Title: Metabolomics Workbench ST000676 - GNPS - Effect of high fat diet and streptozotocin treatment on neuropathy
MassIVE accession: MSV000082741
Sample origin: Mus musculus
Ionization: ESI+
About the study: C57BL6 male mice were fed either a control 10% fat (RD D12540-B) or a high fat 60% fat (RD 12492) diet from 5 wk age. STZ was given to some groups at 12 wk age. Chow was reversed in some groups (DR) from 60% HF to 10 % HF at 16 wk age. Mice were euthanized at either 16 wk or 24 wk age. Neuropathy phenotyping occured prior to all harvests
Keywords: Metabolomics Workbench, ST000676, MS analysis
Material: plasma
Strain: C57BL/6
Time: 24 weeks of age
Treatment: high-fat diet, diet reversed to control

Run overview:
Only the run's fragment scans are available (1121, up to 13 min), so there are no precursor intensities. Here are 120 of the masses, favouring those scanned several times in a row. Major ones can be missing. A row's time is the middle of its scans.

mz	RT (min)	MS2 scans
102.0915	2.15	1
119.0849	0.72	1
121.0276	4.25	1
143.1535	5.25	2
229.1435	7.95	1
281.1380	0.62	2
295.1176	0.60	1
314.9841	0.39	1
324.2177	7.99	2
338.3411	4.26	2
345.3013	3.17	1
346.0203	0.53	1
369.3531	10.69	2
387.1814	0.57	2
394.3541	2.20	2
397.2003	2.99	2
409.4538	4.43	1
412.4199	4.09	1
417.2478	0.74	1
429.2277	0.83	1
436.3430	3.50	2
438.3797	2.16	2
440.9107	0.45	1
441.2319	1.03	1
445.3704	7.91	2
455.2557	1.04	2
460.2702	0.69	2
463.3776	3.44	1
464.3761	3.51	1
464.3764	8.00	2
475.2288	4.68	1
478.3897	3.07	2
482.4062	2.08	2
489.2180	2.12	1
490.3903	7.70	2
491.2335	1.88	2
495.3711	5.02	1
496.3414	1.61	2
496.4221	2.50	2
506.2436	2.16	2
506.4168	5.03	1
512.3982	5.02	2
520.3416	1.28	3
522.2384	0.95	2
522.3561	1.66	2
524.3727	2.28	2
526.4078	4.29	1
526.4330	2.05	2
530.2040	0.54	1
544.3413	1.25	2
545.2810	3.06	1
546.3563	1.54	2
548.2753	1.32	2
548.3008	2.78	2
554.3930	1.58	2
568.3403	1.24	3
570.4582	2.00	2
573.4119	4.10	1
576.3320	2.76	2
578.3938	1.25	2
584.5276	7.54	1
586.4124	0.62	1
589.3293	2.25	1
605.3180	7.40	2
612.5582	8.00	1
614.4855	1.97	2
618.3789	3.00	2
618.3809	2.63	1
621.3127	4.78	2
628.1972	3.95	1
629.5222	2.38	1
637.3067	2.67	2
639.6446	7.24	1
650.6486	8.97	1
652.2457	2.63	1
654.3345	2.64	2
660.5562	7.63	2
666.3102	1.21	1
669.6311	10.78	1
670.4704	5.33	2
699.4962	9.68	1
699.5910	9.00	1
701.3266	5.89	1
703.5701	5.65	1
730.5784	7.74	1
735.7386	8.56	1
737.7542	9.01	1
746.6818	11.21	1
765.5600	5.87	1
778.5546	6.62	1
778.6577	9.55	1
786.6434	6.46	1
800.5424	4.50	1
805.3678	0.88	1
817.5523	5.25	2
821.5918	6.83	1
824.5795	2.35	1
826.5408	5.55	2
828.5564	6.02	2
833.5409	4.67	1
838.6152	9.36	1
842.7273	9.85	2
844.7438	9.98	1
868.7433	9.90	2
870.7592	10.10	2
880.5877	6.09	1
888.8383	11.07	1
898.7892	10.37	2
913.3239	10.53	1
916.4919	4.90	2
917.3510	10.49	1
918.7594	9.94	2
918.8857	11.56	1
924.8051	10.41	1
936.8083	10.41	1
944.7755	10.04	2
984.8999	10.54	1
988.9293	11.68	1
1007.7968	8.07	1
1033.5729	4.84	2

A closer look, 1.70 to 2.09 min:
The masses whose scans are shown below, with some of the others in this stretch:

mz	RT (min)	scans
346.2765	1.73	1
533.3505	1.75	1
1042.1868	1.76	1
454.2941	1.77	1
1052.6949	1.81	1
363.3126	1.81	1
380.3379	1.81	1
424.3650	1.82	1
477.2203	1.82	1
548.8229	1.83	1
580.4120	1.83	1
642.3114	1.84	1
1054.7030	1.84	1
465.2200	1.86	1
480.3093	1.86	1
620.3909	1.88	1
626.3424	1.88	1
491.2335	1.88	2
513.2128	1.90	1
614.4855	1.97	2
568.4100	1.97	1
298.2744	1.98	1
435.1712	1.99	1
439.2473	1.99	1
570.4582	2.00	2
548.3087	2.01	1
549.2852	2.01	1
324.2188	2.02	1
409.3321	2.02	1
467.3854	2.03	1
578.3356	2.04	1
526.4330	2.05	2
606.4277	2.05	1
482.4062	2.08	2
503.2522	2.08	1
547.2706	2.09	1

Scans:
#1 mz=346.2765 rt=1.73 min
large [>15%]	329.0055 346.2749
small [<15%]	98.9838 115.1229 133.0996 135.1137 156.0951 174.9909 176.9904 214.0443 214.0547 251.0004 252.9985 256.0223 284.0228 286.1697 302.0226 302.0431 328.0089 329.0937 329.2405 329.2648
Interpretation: Tentative composition C22H36NO2+. This scan alone may not settle the call.

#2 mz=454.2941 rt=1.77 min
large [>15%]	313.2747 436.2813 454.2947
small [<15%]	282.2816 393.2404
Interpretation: Fragments are those of a lysophosphatidylethanolamine. Mass fits LPE 16:0, C21H44NO7P, as [M+H]+. Branching and the place of the chain on the backbone are not determined.
Annotated peaks:
m/z 454.2947 C21H45NO7P+ (precursor)
m/z 436.2813 C21H43NO6P+ (loss of H2O)
m/z 393.2404 C19H38O6P+ (loss of C2H7NO)
m/z 313.2747 C19H37O3+ (loss of C2H8NO4P)

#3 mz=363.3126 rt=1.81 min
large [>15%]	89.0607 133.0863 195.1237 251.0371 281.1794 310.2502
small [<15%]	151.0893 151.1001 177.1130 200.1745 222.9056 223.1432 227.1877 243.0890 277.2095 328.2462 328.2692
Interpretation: Small ions: 133.0863 C6H13O3+, 89.0607 C4H9O2+. Often a marker: 133.0863 (polyethylene glycol unit), 89.0607 (polyethylene glycol unit); isomers are possible. No confident formula. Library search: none.

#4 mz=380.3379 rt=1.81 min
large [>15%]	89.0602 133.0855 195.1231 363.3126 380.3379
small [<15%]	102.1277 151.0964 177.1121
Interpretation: [M+NH4]+ of C20H42O5; probably 3,6,9,12-Tetraoxatetracosan-1-ol, CCCCCCCCCCCCOCCOCCOCCOCCO or a near isomer. Likely class: Organooxygen compounds.
Annotated peaks:
m/z 380.3379 C20H46NO5+ (precursor)
m/z 363.3126 C20H43O5+ (loss of NH3)
m/z 195.1231 C8H19O5+ (loss of C12H27N)
m/z 151.0964 C6H15O4+

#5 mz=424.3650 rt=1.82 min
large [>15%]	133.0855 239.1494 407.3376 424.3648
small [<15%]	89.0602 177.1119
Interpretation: [M+NH4]+ of C22H46O6; probably Laureth-5, CCCCCCCCCCCCOCCOCCOCCOCCOCCO or a near isomer. Likely class: Organooxygen compounds.
Annotated peaks:
m/z 424.3648 C22H50NO6+ (precursor)
m/z 407.3376 C22H47O6+ (loss of NH3)
m/z 239.1494 C10H23O6+ (loss of C12H27N)

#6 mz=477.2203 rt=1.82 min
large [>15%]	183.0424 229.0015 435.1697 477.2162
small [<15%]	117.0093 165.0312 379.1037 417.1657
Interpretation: Tentative composition C22H39O7P2+. Likely class: Benzene and substituted derivatives.
Annotated peaks:
m/z 477.2162 C22H39O7P2+ (precursor)
m/z 435.1697 C19H33O7P2+ (loss of C3H6)
m/z 379.1037 C15H25O7P2+ (loss of C7H14)
m/z 229.0015 C5H11O6P2+
m/z 165.0312 C5H10O4P+

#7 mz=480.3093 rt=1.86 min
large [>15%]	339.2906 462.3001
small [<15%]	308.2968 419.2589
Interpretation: [M+H]+ of LPE 18:1, C23H46NO7P (rule-based lipid annotation). The chain is known only by its carbons and double bonds.
Annotated peaks:
m/z 462.3001 C23H45NO6P+ (loss of H2O)
m/z 339.2906 C21H39O3+ (loss of C2H8NO4P)

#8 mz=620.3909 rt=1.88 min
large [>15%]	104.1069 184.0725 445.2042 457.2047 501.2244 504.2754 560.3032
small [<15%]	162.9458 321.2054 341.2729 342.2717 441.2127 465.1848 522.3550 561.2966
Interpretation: Tentative composition C31H59NO9P+. This scan alone may not settle the call.

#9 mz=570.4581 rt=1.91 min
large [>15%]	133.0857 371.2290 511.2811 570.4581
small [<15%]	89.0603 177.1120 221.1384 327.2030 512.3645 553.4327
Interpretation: C29H64NO9+; most likely C29H60O9 as [M+NH4]+. No structure assigned. Likely class: Organooxygen compounds.
Annotated peaks:
m/z 570.4581 C29H64NO9+ (precursor)
m/z 553.4327 C29H61O9+ (loss of NH3)
m/z 371.2290 C16H35O9+ (loss of C13H29N)
m/z 327.2030 C14H31O8+
m/z 221.1384 C10H21O5+
m/z 177.1120 C8H17O4+
m/z 133.0857 C6H13O3+
m/z 89.0603 C4H9O2+
Possible structures for C29H60O9 [M+NH4]+ (probability):
0.23 CCCCCCCCCCCC(C)OCCOCCOCCOCCOCCOCCOCCOCCO
0.06 CCCCCCCCCCCCCOCCOCCOCCOCCOCCOCCOCCOCCO
0.03 CCCCCCC(CCCCCC)OCCOCCOCCOCCOCCOCCOCCOCCO (in silico)
0.68 other

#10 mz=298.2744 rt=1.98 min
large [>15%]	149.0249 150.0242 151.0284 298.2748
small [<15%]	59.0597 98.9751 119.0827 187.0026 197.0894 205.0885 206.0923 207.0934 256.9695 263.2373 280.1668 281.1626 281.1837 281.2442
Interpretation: Ion formula C18H36NO2+; adduct and structure open. This scan alone may not settle the call.

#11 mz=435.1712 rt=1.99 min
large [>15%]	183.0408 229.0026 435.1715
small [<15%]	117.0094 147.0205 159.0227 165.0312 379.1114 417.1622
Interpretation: C19H33O7P2+; most likely C19H32O7P2 as [M+H]+. No structure assigned. Likely class: Benzene and substituted derivatives.
Annotated peaks:
m/z 435.1715 C19H33O7P2+ (precursor)
m/z 229.0026 C5H11O6P2+
m/z 165.0312 C5H10O4P+
m/z 147.0205 C5H8O3P+
Possible structures for C19H32O7P2 [M+H]+ (probability):
0.20 CC(C)(C)c1ccc(OP2OCC(CO)(COP(O)O)CO2)c(C(C)(C)C)c1 (in silico)
0.80 other

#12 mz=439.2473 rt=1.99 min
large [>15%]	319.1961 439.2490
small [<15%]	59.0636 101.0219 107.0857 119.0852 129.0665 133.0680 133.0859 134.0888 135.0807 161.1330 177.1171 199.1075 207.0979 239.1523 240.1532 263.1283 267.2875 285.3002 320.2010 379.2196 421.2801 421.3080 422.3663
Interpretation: Small ions: 161.1330 C12H17+, 135.0807 C9H11O+. No confident formula. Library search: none.

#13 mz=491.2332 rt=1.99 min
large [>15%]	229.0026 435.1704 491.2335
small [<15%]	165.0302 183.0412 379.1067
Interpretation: Tentative composition C23H41O7P2+. Likely class: Benzene and substituted derivatives.
Annotated peaks:
m/z 491.2335 C23H41O7P2+ (precursor)
m/z 435.1704 C19H33O7P2+ (loss of C4H8)
m/z 379.1067 C15H25O7P2+ (loss of C8H16)
m/z 229.0026 C5H11O6P2+
m/z 165.0302 C5H10O4P+

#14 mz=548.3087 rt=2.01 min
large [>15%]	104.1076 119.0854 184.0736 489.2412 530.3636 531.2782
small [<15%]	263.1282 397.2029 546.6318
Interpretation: Losses from the precursor: NH3 to 531.2782. Small ions: 119.0854 C9H11+, 104.1076 C5H14NO+. Often a marker: 104.1076 (choline); isomers are possible. No confident formula. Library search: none.

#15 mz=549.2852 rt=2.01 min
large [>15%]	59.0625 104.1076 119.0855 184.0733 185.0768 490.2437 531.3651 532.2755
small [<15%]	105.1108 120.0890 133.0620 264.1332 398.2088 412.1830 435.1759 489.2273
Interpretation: Small ions: 119.0855 C9H11+, 104.1076 C5H14NO+. Often a marker: 104.1076 (choline); isomers are possible. No confident formula. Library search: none.

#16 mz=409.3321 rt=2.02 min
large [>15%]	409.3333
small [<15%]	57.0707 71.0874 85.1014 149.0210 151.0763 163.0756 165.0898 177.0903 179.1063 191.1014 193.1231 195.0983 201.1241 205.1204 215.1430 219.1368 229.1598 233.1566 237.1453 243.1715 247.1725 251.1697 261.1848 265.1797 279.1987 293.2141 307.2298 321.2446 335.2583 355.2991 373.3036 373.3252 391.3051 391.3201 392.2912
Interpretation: Tentative composition C25H45O4+. This scan alone may not settle the call.

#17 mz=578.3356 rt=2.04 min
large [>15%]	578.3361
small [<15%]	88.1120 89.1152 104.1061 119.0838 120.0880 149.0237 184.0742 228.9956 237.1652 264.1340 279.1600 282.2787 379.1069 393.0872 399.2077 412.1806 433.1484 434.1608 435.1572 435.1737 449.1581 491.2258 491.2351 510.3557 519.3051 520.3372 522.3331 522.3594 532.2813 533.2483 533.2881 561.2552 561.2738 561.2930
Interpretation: Small ions: 104.1061 C5H14NO+, 88.1120 C5H14N+. No confident formula. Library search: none.

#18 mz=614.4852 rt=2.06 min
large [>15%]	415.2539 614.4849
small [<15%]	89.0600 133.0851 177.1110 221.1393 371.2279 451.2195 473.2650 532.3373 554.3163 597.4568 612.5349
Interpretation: C31H68NO10+; most likely C31H64O10 as [M+NH4]+. No structure assigned.
Annotated peaks:
m/z 614.4849 C31H68NO10+ (precursor)
m/z 597.4568 C31H65O10+ (loss of NH3)
m/z 415.2539 C18H39O10+ (loss of C13H29N)
m/z 371.2279 C16H35O9+
m/z 221.1393 C10H21O5+
m/z 177.1110 C8H17O4+
m/z 133.0851 C6H13O3+
m/z 89.0600 C4H9O2+
Possible structures for C31H64O10 [M+NH4]+ (probability):
0.17 CCCCCCCCCCCCCOCCOCCOCCOCCOCCOCCOCCOCCOCCO
0.07 CC(C)CCCCCCCCCCOCCOCCOCCOCCOCCOCCOCCOCCOCCO
0.06 CCCCCCCCCCCC(C)OCCOCCOCCOCCOCCOCCOCCOCCOCCO (in silico)
0.70 other

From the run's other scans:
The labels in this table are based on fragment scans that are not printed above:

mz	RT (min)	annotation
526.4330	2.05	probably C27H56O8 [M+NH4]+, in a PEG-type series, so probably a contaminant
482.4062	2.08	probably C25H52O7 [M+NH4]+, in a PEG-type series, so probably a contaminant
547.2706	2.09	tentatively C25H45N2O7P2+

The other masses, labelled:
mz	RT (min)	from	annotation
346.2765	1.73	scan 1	tentatively C22H36NO2+
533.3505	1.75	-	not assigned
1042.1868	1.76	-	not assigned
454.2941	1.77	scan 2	LPE 16:0, C21H44NO7P [M+H]+
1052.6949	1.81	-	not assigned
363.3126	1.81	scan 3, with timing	probably [M+H]+ of the molecule that gives 380.3379 (likely 3,6,9,12-Tetraoxatetracosan-1-ol or an isomer), usually a lab contaminant
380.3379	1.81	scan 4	likely 3,6,9,12-Tetraoxatetracosan-1-ol or an isomer, C20H42O5 [M+NH4]+, usually a lab contaminant
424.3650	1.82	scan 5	likely Laureth-5 or an isomer, C22H46O6 [M+NH4]+, usually a lab contaminant
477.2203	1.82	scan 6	tentatively C22H39O7P2+
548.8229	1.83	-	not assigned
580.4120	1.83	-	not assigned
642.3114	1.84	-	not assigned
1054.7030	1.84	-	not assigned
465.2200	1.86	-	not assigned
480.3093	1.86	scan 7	LPE 18:1, C23H46NO7P [M+H]+
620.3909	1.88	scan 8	tentatively C31H59NO9P+
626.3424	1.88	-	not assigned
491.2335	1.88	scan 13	tentatively C23H41O7P2+
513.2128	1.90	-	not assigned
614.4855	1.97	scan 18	probably C31H64O10 [M+NH4]+, in a PEG-type series, so probably a contaminant
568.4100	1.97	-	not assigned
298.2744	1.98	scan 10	probably C18H36NO2+
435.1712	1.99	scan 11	probably C19H32O7P2 [M+H]+
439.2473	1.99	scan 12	not assigned
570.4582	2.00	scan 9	probably C29H60O9 [M+NH4]+, in a PEG-type series, so probably a contaminant
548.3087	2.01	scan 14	not assigned
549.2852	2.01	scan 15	not assigned
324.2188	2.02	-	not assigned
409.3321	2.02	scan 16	tentatively C25H45O4+
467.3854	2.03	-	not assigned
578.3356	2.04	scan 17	not assigned
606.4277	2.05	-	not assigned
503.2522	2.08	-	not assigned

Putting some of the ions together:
- At 1.81 min, 2 masses probably come from one molecule, likely 3,6,9,12-Tetraoxatetracosan-1-ol or an isomer (C20H42O5), usually a lab contaminant: 380.3379 [M+NH4]+ and 363.3126 [M+H]+.